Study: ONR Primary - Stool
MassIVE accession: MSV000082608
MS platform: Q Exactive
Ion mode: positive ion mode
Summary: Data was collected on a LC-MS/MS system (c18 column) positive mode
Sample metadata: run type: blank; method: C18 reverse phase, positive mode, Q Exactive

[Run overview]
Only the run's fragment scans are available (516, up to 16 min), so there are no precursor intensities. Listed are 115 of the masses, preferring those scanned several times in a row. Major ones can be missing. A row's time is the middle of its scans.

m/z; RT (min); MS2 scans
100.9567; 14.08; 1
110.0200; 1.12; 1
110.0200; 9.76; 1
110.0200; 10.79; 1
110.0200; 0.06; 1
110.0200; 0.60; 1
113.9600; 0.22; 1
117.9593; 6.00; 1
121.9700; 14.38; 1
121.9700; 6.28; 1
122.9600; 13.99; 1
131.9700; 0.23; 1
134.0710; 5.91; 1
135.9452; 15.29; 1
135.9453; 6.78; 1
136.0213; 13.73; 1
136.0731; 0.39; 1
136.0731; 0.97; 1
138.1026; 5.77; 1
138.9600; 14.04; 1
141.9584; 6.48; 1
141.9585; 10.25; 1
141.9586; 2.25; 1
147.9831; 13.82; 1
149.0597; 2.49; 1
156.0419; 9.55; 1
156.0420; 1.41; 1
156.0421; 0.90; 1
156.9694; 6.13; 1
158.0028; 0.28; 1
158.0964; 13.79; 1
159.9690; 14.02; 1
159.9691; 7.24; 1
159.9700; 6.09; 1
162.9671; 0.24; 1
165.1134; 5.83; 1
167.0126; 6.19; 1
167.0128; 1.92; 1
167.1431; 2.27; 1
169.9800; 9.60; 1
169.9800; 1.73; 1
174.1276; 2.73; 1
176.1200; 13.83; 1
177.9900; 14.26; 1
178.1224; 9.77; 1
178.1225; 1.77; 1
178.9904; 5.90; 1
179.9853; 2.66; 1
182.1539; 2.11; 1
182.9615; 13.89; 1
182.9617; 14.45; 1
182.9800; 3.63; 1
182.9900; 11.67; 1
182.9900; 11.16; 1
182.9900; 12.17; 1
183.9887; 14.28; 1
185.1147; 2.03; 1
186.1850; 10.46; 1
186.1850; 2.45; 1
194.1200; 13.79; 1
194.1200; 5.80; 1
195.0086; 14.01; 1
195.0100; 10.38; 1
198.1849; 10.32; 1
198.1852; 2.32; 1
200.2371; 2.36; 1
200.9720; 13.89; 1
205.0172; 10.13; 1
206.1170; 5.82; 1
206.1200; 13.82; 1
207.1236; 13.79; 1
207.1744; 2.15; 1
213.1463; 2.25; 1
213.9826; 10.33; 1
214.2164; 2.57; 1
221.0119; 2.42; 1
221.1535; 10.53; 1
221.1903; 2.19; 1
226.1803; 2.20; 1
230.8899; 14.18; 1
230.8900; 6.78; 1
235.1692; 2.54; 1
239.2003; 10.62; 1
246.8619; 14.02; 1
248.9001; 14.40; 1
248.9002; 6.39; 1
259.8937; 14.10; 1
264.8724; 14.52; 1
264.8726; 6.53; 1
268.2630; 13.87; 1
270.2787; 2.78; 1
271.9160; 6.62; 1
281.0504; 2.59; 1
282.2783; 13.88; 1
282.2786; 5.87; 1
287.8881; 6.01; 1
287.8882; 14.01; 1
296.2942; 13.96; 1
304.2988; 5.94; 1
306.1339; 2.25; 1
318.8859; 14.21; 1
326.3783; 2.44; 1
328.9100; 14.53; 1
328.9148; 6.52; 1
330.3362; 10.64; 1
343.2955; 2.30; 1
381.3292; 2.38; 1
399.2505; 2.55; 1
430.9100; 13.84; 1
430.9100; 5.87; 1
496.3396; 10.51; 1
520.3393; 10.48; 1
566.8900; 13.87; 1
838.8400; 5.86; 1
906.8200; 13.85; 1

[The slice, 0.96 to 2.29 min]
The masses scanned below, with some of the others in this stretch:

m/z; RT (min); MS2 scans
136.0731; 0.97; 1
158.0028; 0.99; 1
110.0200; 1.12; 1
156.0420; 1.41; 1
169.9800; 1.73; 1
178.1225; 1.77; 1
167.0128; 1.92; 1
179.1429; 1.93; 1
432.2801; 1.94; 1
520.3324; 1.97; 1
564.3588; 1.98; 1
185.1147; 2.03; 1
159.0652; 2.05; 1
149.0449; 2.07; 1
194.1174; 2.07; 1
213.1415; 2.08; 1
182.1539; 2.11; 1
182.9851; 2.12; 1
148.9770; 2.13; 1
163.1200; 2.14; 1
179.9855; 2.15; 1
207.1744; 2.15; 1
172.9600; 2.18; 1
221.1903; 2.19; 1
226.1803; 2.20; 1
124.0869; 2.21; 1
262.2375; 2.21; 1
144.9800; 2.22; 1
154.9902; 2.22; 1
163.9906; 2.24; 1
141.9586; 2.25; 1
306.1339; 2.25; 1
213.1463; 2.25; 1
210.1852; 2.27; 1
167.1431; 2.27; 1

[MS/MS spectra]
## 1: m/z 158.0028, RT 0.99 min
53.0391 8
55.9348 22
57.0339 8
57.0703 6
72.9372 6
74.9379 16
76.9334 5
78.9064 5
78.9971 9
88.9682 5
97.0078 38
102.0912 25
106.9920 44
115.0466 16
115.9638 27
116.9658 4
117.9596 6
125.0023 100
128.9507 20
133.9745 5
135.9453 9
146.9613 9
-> No formula scored well. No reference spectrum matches.

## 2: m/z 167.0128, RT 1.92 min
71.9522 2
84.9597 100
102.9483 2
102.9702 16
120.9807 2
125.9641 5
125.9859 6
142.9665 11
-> Reads as inorganic or metal-containing ion. Estimated probability 0.80.

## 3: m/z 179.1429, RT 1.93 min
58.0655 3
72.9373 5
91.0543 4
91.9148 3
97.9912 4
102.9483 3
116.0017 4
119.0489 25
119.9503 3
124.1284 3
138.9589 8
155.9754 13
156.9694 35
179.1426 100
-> Ion formula probably C12H19O+. This spectrum alone may not be enough to confirm it.

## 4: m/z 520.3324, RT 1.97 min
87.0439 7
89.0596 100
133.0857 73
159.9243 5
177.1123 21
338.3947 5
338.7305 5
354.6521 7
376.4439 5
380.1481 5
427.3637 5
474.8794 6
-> [M+NH4]+ of C22H46O12; best candidate, uncertain: undecaethylene glycol, OCCOCCOCCOCCOCCOCCOCCOCCOCCOCCOCCO. Estimated probability 0.57. Likely class: Organooxygen compounds.
Peaks: 177.1123 C8H17O4+ | 133.0857 C6H13O3+ | 89.0596 C4H9O2+ | 87.0439 C4H7O2+
Candidates for C22H46O12 [M+NH4]+, with the chance of each: undecaethylene glycol, OCCOCCOCCOCCOCCOCCOCCOCCOCCOCCOCCO: 0.57 | something else: 0.43

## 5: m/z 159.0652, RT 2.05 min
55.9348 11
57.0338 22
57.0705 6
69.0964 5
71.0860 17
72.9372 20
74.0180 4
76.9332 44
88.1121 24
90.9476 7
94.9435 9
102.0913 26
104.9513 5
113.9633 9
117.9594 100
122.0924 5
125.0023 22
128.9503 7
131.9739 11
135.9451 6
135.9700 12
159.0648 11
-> Ion formula probably C7H11O4+. A better scan would help confirm this. Much of the strong signal is not assigned to this ion.

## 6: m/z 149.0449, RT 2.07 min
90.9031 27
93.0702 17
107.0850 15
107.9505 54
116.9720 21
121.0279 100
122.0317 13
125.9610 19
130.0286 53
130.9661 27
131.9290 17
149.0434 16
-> No formula scored well. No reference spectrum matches.

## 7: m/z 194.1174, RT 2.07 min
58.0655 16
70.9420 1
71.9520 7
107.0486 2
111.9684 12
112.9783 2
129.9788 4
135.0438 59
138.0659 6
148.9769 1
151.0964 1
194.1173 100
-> C11H16NO2+; most likely C11H16NO2 as [M]+. No structure assigned. A better scan would help confirm this. Estimated probability 0.76.
Peaks: 194.1173 C11H16NO2+ (precursor) | 135.0438 C8H7O2+ | 58.0655 C3H8N+
Candidates for C11H16NO2 [M]+, with the chance of each: (4-carboxyphenyl)methyl-trimethylazanium, C[N+](C)(C)Cc1ccc(C(=O)O)cc1: 0.43 | (3-carboxyphenyl)methyl-trimethylazanium, C[N+](C)(C)Cc1cccc(C(=O)O)c1: 0.03 | something else: 0.54

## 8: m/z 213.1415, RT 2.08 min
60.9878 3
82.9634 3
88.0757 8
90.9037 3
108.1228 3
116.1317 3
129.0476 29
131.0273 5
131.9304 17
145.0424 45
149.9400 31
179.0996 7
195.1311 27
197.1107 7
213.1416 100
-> Losses from the precursor: H2O to 195.1311. No formula scored well. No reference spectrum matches.

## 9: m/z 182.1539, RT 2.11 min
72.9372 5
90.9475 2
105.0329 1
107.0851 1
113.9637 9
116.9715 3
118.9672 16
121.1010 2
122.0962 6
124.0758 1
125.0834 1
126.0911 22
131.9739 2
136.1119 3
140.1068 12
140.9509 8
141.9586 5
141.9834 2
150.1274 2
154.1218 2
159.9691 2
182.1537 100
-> The ion is C11H20NO+. A better scan would help confirm this.

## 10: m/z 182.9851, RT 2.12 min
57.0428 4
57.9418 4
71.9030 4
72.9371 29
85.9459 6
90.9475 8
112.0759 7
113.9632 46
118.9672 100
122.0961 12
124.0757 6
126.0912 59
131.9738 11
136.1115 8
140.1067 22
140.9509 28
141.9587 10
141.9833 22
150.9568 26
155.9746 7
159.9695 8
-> Reads as inorganic or metal-containing ion. Estimated probability 0.80.

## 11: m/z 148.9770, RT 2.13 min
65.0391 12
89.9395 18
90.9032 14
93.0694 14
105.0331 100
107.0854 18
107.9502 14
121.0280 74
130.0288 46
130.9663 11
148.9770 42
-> Ion formula probably C3H4ClFNaO2+. A better scan would help confirm this.

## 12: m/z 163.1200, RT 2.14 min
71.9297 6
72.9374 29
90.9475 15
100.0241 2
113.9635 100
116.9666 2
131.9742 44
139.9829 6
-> Reads as inorganic or metal-containing ion. Estimated probability 0.80.

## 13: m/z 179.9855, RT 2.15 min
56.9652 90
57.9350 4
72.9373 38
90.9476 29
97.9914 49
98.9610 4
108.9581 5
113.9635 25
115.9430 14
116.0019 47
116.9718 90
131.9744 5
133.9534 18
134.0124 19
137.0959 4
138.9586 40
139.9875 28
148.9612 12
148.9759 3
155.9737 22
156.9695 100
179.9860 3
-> Reads as inorganic or metal-containing ion. Estimated probability 0.80.

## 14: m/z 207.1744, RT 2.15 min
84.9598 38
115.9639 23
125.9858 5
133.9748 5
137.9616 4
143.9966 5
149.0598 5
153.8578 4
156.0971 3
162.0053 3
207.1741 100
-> Ion formula probably C14H23O+. This spectrum alone may not be enough to confirm it.

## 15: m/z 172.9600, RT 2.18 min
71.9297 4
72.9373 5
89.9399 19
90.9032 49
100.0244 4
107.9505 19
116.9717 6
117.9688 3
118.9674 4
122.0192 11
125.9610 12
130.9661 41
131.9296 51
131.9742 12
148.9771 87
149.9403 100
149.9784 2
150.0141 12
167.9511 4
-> Reads as inorganic or metal-containing ion. Estimated probability 0.80.

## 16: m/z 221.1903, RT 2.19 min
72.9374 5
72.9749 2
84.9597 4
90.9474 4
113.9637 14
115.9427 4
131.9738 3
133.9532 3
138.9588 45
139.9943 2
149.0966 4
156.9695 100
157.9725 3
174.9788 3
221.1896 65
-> Reads as inorganic or metal-containing ion. Estimated probability 0.80.

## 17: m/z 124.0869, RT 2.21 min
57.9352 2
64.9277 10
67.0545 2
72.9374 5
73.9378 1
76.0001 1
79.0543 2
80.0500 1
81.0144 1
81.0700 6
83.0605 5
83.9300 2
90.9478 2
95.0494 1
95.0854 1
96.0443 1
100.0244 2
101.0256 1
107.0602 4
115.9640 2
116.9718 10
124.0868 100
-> The ion is C6H10N3+.

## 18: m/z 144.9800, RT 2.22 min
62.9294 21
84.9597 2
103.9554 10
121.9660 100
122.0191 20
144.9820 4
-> Reads as inorganic or metal-containing ion. Estimated probability 0.80.

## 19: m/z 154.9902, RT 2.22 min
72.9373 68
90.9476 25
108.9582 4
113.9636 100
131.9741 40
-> Reads as inorganic or metal-containing ion. Estimated probability 0.80.

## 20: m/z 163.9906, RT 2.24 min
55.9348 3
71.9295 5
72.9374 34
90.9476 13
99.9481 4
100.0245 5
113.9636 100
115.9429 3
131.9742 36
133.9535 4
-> Reads as inorganic or metal-containing ion. Estimated probability 0.80.

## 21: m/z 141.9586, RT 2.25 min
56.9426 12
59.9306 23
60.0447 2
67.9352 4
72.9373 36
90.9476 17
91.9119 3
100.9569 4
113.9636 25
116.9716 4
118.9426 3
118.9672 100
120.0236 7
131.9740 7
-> Reads as inorganic or metal-containing ion. Estimated probability 0.80.

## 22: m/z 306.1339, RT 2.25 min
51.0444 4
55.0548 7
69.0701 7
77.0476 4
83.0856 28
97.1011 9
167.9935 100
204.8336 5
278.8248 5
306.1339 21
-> Ion formula probably C17H24NS2+. Estimated probability 0.51.
Peaks: 306.1339 C17H24NS2+ (precursor) | 167.9935 C7H6NS2+ | 97.1011 C7H13+ | 83.0856 C6H11+ | 69.0701 C5H9+ | 55.0548 C4H7+

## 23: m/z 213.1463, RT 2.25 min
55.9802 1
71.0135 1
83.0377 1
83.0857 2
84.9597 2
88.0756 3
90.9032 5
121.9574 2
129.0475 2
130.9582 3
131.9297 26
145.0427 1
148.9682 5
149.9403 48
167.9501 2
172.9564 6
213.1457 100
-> Reads as inorganic or metal-containing ion. Estimated probability 0.80.

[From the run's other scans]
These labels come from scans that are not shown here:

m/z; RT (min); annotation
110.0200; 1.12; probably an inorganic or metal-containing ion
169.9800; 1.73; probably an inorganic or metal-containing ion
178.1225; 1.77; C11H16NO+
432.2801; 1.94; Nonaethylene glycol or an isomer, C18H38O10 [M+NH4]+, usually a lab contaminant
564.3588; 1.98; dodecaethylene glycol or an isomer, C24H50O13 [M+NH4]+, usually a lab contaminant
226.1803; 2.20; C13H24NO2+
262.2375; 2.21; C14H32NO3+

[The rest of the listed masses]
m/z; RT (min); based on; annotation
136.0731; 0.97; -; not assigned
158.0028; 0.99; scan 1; not assigned
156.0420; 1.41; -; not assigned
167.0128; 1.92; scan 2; probably an inorganic or metal-containing ion
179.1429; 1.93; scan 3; tentatively C12H19O+
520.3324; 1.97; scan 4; tentatively undecaethylene glycol, C22H46O12 [M+NH4]+, usually a lab contaminant
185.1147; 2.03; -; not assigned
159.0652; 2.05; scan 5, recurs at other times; tentatively C7H11O4+ (the spectrum may be mixed) (perhaps background, or a peak's tail)
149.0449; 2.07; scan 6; not assigned
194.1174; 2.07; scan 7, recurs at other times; probably C11H16NO2 [M]+ (perhaps background, or a peak's tail)
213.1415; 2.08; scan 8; not assigned
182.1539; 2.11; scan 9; probably C11H20NO+
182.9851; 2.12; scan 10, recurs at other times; probably an inorganic or metal-containing ion (perhaps background, or a peak's tail)
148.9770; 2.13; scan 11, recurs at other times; tentatively C3H4ClFNaO2+ (perhaps background, or a peak's tail)
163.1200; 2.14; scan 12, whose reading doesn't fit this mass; not assigned
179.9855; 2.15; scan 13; probably an inorganic or metal-containing ion
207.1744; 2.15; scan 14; tentatively C14H23O+
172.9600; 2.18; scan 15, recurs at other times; probably an inorganic or metal-containing ion (perhaps background, or a peak's tail)
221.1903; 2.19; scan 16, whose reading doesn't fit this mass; not assigned
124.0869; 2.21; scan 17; probably C6H10N3+
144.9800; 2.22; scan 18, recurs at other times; probably an inorganic or metal-containing ion (perhaps background, or a peak's tail)
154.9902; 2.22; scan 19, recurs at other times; probably an inorganic or metal-containing ion (perhaps background, or a peak's tail)
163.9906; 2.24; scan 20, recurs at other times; probably an inorganic or metal-containing ion (perhaps background, or a peak's tail)
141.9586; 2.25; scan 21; probably an inorganic or metal-containing ion
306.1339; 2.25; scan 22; tentatively C17H24NS2+
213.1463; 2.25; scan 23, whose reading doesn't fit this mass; not assigned
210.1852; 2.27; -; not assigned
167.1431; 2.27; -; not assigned